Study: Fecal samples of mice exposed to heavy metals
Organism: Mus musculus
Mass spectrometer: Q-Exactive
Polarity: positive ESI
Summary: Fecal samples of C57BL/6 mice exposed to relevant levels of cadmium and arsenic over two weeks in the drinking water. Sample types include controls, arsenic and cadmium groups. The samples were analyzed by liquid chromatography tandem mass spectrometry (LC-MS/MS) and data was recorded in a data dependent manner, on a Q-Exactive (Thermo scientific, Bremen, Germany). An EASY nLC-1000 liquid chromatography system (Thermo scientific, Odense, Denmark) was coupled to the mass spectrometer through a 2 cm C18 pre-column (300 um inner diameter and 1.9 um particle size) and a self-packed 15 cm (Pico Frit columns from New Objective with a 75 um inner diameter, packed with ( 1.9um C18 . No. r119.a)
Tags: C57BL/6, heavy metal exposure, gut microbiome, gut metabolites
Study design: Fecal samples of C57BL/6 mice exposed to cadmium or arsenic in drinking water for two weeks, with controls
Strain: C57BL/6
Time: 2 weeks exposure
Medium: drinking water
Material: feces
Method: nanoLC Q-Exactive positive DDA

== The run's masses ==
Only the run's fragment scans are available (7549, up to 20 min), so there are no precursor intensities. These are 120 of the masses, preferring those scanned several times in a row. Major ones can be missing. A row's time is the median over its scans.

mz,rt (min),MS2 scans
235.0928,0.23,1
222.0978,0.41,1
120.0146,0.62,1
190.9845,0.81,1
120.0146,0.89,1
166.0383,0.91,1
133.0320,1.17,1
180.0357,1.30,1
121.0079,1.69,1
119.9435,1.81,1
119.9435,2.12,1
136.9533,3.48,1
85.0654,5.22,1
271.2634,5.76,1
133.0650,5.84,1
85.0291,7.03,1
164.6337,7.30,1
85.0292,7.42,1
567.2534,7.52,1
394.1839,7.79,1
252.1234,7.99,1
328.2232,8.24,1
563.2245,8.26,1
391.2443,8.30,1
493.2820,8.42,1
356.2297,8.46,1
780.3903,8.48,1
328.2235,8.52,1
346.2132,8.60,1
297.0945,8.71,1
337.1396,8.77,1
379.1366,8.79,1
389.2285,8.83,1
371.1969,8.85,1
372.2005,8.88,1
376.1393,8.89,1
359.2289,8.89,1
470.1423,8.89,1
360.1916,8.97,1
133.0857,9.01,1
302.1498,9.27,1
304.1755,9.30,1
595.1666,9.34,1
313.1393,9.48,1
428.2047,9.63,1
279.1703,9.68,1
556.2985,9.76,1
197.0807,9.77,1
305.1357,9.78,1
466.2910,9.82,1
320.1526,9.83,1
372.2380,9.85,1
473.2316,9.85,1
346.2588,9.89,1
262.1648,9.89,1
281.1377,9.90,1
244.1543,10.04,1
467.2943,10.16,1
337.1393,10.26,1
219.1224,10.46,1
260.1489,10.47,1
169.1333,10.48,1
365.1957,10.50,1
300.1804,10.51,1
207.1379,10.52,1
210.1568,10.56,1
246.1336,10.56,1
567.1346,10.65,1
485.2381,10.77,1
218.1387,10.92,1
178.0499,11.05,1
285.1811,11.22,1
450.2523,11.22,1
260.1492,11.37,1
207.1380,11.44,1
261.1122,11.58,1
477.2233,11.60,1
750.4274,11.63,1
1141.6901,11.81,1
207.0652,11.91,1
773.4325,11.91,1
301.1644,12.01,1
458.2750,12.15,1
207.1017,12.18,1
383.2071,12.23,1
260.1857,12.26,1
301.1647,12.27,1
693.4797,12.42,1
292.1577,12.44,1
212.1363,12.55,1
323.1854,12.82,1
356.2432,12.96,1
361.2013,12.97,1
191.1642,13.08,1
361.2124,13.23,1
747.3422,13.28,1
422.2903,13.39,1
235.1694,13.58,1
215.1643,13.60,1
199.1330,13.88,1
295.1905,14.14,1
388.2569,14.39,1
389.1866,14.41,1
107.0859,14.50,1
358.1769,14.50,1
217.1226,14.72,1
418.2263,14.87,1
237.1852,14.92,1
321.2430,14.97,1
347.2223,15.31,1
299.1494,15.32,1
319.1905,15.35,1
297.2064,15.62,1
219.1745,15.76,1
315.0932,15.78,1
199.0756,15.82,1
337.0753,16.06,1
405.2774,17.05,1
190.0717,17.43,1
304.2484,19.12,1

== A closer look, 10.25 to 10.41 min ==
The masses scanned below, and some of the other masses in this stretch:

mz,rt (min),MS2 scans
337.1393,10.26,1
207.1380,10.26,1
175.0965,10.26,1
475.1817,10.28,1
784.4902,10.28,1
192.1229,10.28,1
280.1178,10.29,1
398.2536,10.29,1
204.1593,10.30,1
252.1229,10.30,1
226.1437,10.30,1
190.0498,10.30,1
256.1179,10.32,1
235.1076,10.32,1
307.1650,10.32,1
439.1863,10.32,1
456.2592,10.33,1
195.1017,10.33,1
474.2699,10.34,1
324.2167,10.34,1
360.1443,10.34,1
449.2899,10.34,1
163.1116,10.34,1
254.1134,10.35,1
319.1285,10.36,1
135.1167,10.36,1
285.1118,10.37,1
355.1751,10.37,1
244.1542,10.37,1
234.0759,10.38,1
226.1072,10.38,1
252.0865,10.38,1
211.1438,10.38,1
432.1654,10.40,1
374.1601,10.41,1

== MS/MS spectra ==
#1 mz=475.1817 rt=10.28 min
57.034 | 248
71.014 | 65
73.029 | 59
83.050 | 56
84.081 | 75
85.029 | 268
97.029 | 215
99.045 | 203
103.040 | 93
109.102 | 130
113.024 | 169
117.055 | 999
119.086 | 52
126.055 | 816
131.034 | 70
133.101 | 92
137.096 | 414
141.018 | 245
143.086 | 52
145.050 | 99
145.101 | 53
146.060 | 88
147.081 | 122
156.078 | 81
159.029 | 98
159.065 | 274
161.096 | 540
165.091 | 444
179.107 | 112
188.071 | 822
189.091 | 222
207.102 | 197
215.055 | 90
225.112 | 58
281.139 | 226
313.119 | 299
Ion C21H31O12+, likely [M+H]+ of C21H30O12; structure open. Confidence 0.82.
Assigned peaks: m/z 57.034 C3H5O+; m/z 71.014 C3H3O2+; m/z 73.029 C3H5O2+; m/z 83.050 C5H7O+; m/z 85.029 C4H5O2+; m/z 97.029 C5H5O2+; m/z 99.045 C5H7O2+; m/z 103.040 C4H7O3+; m/z 109.102 C8H13+; m/z 113.024 C5H5O3+; m/z 117.055 C5H9O3+; m/z 119.086 C9H11+; m/z 131.034 C5H7O4+; m/z 133.101 C10H13+; m/z 137.096 C9H13O+; m/z 141.018 C6H5O4+; m/z 143.086 C11H11+; m/z 145.050 C6H9O4+; m/z 145.101 C11H13+; m/z 147.081 C10H11O+; m/z 159.029 C6H7O5+; m/z 159.065 C7H11O4+; m/z 161.096 C11H13O+; m/z 165.091 C10H13O2+; m/z 179.107 C11H15O2+; m/z 189.091 C12H13O2+; m/z 207.102 C12H15O3+; m/z 215.055 C9H11O6+; m/z 225.112 C12H17O4+; m/z 281.139 C15H21O5+

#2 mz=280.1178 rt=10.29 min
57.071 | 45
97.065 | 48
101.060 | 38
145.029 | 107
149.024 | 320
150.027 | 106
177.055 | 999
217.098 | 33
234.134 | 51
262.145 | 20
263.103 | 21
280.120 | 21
Composition C14H18NO5+; not identified further. Confidence 0.96.
Assigned peaks: m/z 57.071 C4H9+; m/z 97.065 C6H9O+; m/z 145.029 C9H5O2+; m/z 149.024 C8H5O3+; m/z 177.055 C10H9O3+; m/z 280.120 precursor

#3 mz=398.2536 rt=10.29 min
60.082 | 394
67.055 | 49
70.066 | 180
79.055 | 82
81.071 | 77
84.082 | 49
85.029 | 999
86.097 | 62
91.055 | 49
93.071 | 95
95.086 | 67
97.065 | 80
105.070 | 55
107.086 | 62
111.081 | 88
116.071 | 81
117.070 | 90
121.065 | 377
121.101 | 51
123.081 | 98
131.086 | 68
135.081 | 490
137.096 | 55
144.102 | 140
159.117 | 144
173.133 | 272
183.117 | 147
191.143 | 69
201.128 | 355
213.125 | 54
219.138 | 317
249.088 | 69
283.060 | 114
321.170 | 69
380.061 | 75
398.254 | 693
[M+H]+ of CAR 14:3;O2, C21H35NO6 (rule-based lipid annotation).
Assigned peaks: m/z 60.082 C3H10N+; m/z 67.055 C5H7+; m/z 70.066 C4H8N+; m/z 79.055 C6H7+; m/z 81.071 C6H9+; m/z 84.082 C5H10N+; m/z 85.029 C4H5O2+; m/z 86.097 C5H12N+; m/z 91.055 C7H7+; m/z 93.071 C7H9+; m/z 95.086 C7H11+; m/z 97.065 C6H9O+; m/z 105.070 C8H9+; m/z 107.086 C8H11+; m/z 111.081 C7H11O+; m/z 116.071 C5H10NO2+; m/z 117.070 C9H9+; m/z 121.065 C8H9O+; m/z 121.101 C9H13+; m/z 123.081 C8H11O+; m/z 131.086 C10H11+; m/z 135.081 C9H11O+; m/z 137.096 C9H13O+; m/z 144.102 C7H14NO2+; m/z 159.117 C12H15+; m/z 173.133 C13H17+; m/z 183.117 C14H15+; m/z 191.143 C13H19O+; m/z 201.128 C14H17O+; m/z 219.138 C14H19O2+; m/z 321.170 C18H25O5+; m/z 398.254 precursor

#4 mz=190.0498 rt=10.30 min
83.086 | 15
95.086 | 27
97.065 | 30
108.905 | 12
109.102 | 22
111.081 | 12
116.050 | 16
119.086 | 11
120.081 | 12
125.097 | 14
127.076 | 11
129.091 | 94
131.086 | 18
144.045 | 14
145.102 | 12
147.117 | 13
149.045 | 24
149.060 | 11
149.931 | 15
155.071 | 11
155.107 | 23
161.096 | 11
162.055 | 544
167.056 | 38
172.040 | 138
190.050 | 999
Ion C10H8NO3+, likely [M+H]+ of C10H7NO3; structure open. Confidence 0.96.
Assigned peaks: m/z 162.055 C9H8NO2+ (loss of CO); m/z 172.040 C10H6NO2+ (loss of H2O); m/z 190.050 precursor
Candidates for C10H7NO3 [M+H]+, with the chance of each: (4-oxo-1H-quinolin-2-yl) formate, O=COc1cc(=O)c2ccccc2[nH]1: 13%; 8-hydroxy-2-quinolinecarboxylic acid, O=C(O)c1ccc2cccc(O)c2n1: 10%; other: 77%

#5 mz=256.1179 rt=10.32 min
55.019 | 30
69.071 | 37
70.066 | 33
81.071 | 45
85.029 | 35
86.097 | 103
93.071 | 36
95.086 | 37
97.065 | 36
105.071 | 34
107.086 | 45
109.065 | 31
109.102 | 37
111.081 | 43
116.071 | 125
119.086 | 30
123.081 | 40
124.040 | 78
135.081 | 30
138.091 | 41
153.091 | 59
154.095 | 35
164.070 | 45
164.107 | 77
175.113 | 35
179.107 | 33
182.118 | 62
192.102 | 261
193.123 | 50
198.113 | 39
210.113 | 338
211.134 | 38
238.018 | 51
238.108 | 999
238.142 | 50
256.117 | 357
Ion C12H18NO5+, likely [M+H]+ of C12H17NO5; structure open. Confidence 0.83.
Assigned peaks: m/z 81.071 C6H9+; m/z 86.097 C5H12N+; m/z 107.086 C8H11+; m/z 111.081 C7H11O+; m/z 116.071 C5H10NO2+; m/z 123.081 C8H11O+; m/z 124.040 C6H6NO2+; m/z 138.091 C8H12NO+; m/z 153.091 C9H13O2+; m/z 164.107 C10H14NO+ (loss of C2H4O4); m/z 182.118 C10H16NO2+ (loss of C2H2O3); m/z 192.102 C11H14NO2+ (loss of CH2O2 + H2O); m/z 210.113 C11H16NO3+ (loss of CH2O2); m/z 238.108 C12H16NO4+ (loss of H2O); m/z 256.117 precursor

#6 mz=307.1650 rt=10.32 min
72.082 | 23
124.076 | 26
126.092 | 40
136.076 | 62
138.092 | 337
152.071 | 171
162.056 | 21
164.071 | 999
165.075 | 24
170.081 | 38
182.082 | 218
Composition C16H23N2O4+; not identified further. Confidence 0.99.
Assigned peaks: m/z 136.076 C8H10NO+; m/z 138.092 C8H12NO+; m/z 152.071 C8H10NO2+; m/z 164.071 C9H10NO2+; m/z 182.082 C9H12NO3+

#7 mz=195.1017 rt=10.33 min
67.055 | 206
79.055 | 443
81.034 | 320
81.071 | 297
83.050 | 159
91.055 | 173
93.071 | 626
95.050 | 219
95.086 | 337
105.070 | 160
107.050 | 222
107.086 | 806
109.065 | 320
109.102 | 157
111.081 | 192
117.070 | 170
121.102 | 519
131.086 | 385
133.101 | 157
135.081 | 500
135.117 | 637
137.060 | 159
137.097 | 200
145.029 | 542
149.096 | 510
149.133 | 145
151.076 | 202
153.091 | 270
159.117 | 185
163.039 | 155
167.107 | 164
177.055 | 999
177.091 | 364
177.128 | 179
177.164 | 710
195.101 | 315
Composition C11H15O3+; not identified further. Confidence 1.00.
Assigned peaks: m/z 67.055 C5H7+; m/z 79.055 C6H7+; m/z 81.034 C5H5O+; m/z 81.071 C6H9+; m/z 83.050 C5H7O+; m/z 91.055 C7H7+; m/z 93.071 C7H9+; m/z 95.050 C6H7O+; m/z 95.086 C7H11+; m/z 105.070 C8H9+ (loss of C3H6O3); m/z 107.050 C7H7O+ (loss of C4H8O2); m/z 107.086 C8H11+ (loss of C3H4O3); m/z 109.065 C7H9O+ (loss of C4H6O2); m/z 109.102 C8H13+ (loss of C3H2O3); m/z 111.081 C7H11O+ (loss of C4H4O2); m/z 117.070 C9H9+ (loss of C2H6O3); m/z 121.102 C9H13+ (loss of C2H2O3); m/z 131.086 C10H11+ (loss of CH2O2 + H2O); m/z 133.101 C10H13+ (loss of CH2O3); m/z 135.081 C9H11O+ (loss of C2H4O2); m/z 137.060 C8H9O2+ (loss of C3H6O); m/z 137.097 C9H13O+ (loss of C2H2O2); m/z 149.096 C10H13O+ (loss of CH2O2); m/z 151.076 C9H11O2+ (loss of C2H4O); m/z 153.091 C9H13O2+ (loss of C2H2O); m/z 167.107 C10H15O2+ (loss of CO); m/z 177.091 C11H13O2+ (loss of H2O); m/z 195.101 precursor

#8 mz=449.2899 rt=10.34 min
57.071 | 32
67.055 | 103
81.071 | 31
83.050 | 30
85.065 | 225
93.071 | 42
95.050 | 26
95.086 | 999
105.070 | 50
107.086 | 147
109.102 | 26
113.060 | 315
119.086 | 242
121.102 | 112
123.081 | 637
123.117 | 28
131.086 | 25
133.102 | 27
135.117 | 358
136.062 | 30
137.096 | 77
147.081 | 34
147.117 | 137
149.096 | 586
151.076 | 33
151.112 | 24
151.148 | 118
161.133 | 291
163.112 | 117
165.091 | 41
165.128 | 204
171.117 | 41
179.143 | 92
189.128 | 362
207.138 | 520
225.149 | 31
Composition C26H41O6+; not identified further. Confidence 0.97.
Assigned peaks: m/z 67.055 C5H7+; m/z 85.065 C5H9O+; m/z 93.071 C7H9+; m/z 95.086 C7H11+; m/z 105.070 C8H9+; m/z 107.086 C8H11+; m/z 113.060 C6H9O2+; m/z 119.086 C9H11+; m/z 121.102 C9H13+; m/z 123.081 C8H11O+; m/z 135.117 C10H15+; m/z 137.096 C9H13O+; m/z 147.117 C11H15+; m/z 149.096 C10H13O+; m/z 151.148 C11H19+; m/z 161.133 C12H17+; m/z 163.112 C11H15O+; m/z 165.091 C10H13O2+; m/z 165.128 C11H17O+; m/z 171.117 C13H15+; m/z 179.143 C12H19O+; m/z 189.128 C13H17O+; m/z 207.138 C13H19O2+

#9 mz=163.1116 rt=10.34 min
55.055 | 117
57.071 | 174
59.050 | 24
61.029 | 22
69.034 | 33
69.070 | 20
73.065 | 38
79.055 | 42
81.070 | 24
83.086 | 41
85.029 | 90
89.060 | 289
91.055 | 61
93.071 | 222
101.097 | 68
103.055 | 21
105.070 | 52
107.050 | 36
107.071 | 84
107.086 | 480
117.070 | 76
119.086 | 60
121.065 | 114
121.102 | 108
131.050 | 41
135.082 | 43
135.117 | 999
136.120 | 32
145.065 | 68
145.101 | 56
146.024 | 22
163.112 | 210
Composition C11H15O+; not identified further. Confidence 1.00.
Assigned peaks: m/z 55.055 C4H7+; m/z 57.071 C4H9+; m/z 79.055 C6H7+ (loss of C5H8O); m/z 83.086 C6H11+ (loss of C5H4O); m/z 91.055 C7H7+ (loss of C4H8O); m/z 93.071 C7H9+ (loss of C4H6O); m/z 105.070 C8H9+ (loss of C3H6O); m/z 107.086 C8H11+ (loss of C3H4O); m/z 117.070 C9H9+ (loss of C2H6O); m/z 119.086 C9H11+ (loss of C2H4O); m/z 121.065 C8H9O+ (loss of C3H6); m/z 121.102 C9H13+ (loss of C2H2O); m/z 135.082 C9H11O+ (loss of C2H4); m/z 135.117 C10H15+ (loss of CO); m/z 145.101 C11H13+ (loss of H2O); m/z 163.112 precursor

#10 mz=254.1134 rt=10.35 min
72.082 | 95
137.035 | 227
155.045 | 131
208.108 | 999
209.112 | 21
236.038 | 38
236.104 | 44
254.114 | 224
Ion C11H16N3O4+, likely [M+H]+ of C11H15N3O4; structure open. Confidence 0.95.
Assigned peaks: m/z 72.082 C4H10N+; m/z 137.035 C6H5N2O2+; m/z 155.045 C6H7N2O3+ (loss of C5H9NO); m/z 208.108 C10H14N3O2+ (loss of CH2O2); m/z 236.104 C11H14N3O3+ (loss of H2O); m/z 254.114 precursor

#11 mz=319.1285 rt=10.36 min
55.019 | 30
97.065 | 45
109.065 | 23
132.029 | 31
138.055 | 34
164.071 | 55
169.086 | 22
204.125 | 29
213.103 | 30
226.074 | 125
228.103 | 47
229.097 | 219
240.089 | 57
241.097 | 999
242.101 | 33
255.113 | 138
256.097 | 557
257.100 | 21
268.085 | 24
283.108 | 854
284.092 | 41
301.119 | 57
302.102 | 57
Ion C16H19N2O5+, likely [M+H]+ of C16H18N2O5; structure open. Confidence 0.97.
Assigned peaks: m/z 97.065 C6H9O+; m/z 164.071 C9H10NO2+; m/z 226.074 C13H10N2O2+•; m/z 228.103 C14H14NO2+ (loss of C2H5NO3); m/z 229.097 C13H13N2O2+ (loss of C3H6O3); m/z 241.097 C14H13N2O2+ (loss of C2H6O3); m/z 255.113 C15H15N2O2+ (loss of CH2O2 + H2O); m/z 256.097 C15H14NO3+ (loss of CH5NO2); m/z 283.108 C16H15N2O3+ (loss of 2 H2O); m/z 284.092 C16H14NO4+ (loss of H2O + NH3); m/z 301.119 C16H17N2O4+ (loss of H2O)
Candidates for C16H18N2O5 [M+H]+, with the chance of each: C=CC1=C(C)C(=O)NC1(O)C=C1NC(=O)C(CCC(=O)O)=C1C: 19%; C=CC1=C(C)C(=O)NC1=CC1(O)NC(=O)C(CCC(=O)O)=C1C: 8%; C=CC1=C(C)C(O)(C=C2NC(=O)C(CCC(=O)O)=C2C)NC1=O: 6%; other: 67%

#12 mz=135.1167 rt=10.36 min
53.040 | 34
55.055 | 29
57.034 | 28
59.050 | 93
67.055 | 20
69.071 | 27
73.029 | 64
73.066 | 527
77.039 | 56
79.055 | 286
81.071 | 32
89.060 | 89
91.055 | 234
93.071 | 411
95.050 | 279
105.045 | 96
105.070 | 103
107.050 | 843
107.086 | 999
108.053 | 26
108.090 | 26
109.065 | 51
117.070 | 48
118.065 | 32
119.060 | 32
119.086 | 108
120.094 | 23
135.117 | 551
Composition C10H15+; not identified further. Confidence 1.00.
Assigned peaks: m/z 77.039 C6H5+ (loss of C4H10); m/z 79.055 C6H7+ (loss of C4H8); m/z 91.055 C7H7+ (loss of C3H8); m/z 93.071 C7H9+ (loss of C3H6); m/z 105.070 C8H9+ (loss of C2H6); m/z 107.086 C8H11+ (loss of C2H4); m/z 119.086 C9H11+ (loss of CH4); m/z 135.117 precursor

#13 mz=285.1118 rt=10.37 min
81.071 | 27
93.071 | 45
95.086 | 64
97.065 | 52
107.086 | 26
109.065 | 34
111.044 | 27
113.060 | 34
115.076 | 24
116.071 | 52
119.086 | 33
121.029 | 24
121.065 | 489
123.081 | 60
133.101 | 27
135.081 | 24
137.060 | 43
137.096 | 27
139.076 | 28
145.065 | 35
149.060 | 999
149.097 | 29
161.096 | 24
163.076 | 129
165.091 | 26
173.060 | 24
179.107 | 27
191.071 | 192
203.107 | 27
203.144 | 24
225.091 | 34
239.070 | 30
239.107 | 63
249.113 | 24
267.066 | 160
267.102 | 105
Composition C17H17O4+; not identified further. Confidence 0.95.
Assigned peaks: m/z 93.071 C7H9+; m/z 95.086 C7H11+; m/z 97.065 C6H9O+; m/z 121.065 C8H9O+; m/z 123.081 C8H11O+; m/z 137.060 C8H9O2+; m/z 149.060 C9H9O2+; m/z 163.076 C10H11O2+; m/z 191.071 C11H11O3+ (loss of C6H6O); m/z 239.107 C16H15O2+ (loss of CH2O2); m/z 267.102 C17H15O3+ (loss of H2O)

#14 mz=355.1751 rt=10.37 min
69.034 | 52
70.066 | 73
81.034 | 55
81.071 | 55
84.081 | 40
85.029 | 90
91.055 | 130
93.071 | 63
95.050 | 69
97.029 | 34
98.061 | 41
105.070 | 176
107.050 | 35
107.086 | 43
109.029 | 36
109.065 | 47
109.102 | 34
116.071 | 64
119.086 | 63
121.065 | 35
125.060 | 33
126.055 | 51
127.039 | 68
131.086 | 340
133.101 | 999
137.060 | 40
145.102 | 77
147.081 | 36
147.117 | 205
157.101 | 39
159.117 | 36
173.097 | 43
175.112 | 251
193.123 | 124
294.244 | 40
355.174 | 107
Composition C18H27O7+; not identified further. Confidence 0.98.
Assigned peaks: m/z 69.034 C4H5O+; m/z 81.034 C5H5O+; m/z 81.071 C6H9+; m/z 85.029 C4H5O2+; m/z 91.055 C7H7+; m/z 93.071 C7H9+; m/z 95.050 C6H7O+; m/z 105.070 C8H9+; m/z 107.086 C8H11+; m/z 109.065 C7H9O+; m/z 119.086 C9H11+; m/z 127.039 C6H7O3+; m/z 131.086 C10H11+; m/z 133.101 C10H13+; m/z 145.102 C11H13+; m/z 147.117 C11H15+; m/z 173.097 C12H13O+; m/z 175.112 C12H15O+; m/z 193.123 C12H17O2+; m/z 355.174 precursor

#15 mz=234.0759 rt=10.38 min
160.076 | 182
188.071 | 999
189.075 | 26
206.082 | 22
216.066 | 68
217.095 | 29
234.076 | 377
Ion C12H12NO4+, likely [M+H]+ of C12H11NO4; structure open. Confidence 0.94.
Assigned peaks: m/z 160.076 C10H10NO+ (loss of C2H2O3); m/z 188.071 C11H10NO2+ (loss of CH2O2); m/z 216.066 C12H10NO3+ (loss of H2O); m/z 234.076 precursor

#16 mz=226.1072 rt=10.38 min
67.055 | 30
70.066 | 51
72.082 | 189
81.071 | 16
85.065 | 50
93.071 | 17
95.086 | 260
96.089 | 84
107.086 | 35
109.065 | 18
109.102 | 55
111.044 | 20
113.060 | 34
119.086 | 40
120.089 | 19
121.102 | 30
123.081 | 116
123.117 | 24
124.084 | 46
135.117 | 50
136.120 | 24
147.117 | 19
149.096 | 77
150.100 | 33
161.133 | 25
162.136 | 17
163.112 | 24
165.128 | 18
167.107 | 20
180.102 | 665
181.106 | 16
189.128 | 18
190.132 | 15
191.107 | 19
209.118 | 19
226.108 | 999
Best ion formula, uncertain: C11H16NO4+. Confidence 0.77.
Assigned peaks: m/z 67.055 C5H7+; m/z 70.066 C4H8N+; m/z 72.082 C4H10N+; m/z 85.065 C5H9O+; m/z 95.086 C7H11+; m/z 107.086 C8H11+; m/z 109.102 C8H13+; m/z 113.060 C6H9O2+; m/z 119.086 C9H11+; m/z 121.102 C9H13+; m/z 123.081 C8H11O+; m/z 135.117 C10H15+ (loss of CHNO4); m/z 149.096 C10H13O+ (loss of CH3NO3); m/z 180.102 C10H14NO2+ (loss of CH2O2); m/z 226.108 precursor

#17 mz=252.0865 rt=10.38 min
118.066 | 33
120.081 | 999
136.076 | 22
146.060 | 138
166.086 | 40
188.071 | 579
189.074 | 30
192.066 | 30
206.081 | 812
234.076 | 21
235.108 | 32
Likely n-carboxyacetyl-d-phenylalanine, O=C(O)CC(=O)NC(Cc1ccccc1)C(=O)O (C12H13NO5, [M+H]+). Confidence 0.75.
Assigned peaks: m/z 120.081 C8H10N+ phenylalanine immonium; m/z 146.060 C9H8NO+; m/z 166.086 C9H12NO2+ (loss of C3H2O3); m/z 188.071 C11H10NO2+ (loss of CH2O2 + H2O); m/z 206.081 C11H12NO3+ (loss of CH2O2)
Candidates for C12H13NO5 [M+H]+, with the chance of each: n-carboxyacetyl-d-phenylalanine, O=C(O)CC(=O)NC(Cc1ccccc1)C(=O)O: 75%; other: 25%

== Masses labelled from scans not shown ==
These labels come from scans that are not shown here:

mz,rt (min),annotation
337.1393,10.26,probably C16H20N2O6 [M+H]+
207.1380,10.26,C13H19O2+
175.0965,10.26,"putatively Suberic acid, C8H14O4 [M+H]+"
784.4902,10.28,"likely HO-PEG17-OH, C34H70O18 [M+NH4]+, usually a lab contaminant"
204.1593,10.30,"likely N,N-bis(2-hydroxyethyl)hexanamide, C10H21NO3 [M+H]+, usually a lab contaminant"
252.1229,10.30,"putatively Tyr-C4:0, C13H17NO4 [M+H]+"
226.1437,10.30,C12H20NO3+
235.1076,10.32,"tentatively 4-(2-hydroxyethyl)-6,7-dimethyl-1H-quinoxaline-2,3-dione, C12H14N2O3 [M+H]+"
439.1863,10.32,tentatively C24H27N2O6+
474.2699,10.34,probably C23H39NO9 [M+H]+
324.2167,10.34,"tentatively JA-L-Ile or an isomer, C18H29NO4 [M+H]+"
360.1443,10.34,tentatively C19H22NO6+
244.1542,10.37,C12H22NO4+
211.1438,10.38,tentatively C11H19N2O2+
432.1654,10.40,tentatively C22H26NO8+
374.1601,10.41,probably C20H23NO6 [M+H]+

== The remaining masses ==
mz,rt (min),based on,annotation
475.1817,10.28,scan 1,probably C21H30O12 [M+H]+
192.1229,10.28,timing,probably [M+NH4]+ of the molecule that gives 175.0965 (putatively Suberic acid)
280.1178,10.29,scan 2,C14H18NO5+
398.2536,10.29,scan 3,"CAR 14:3;O2, C21H35NO6 [M+H]+"
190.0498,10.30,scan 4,probably C10H7NO3 [M+H]+
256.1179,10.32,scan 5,probably C12H17NO5 [M+H]+
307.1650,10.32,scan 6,C16H23N2O4+
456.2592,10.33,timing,probably [M+H-H2O]+ of the molecule that gives 474.2699 (C23H39NO9)
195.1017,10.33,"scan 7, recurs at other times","C11H15O3+ (perhaps background, or a peak's tail)"
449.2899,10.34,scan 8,C26H41O6+
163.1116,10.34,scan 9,C11H15O+
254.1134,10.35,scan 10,probably C11H15N3O4 [M+H]+
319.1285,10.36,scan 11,probably C16H18N2O5 [M+H]+
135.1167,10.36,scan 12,C10H15+
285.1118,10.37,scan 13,C17H17O4+
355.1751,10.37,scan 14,C18H27O7+
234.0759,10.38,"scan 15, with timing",probably [M+H-H2O]+ of the molecule that gives 252.0865 (likely n-carboxyacetyl-d-phenylalanine)
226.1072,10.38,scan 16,tentatively C11H16NO4+
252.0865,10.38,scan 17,"likely n-carboxyacetyl-d-phenylalanine, C12H13NO5 [M+H]+"

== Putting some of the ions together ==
- At 10.26 min, 2 masses probably come from one molecule, putatively Suberic acid (C8H14O4): 175.0965 [M+H]+ and 192.1229 [M+NH4]+.
- At 10.34 min, 2 masses probably come from one molecule, C23H39NO9: 474.2699 [M+H]+ and 456.2592 [M+H-H2O]+.
- At 10.38 min, 2 masses probably come from one molecule, likely n-carboxyacetyl-d-phenylalanine (C12H13NO5): 252.0865 [M+H]+ and 234.0759 [M+H-H2O]+.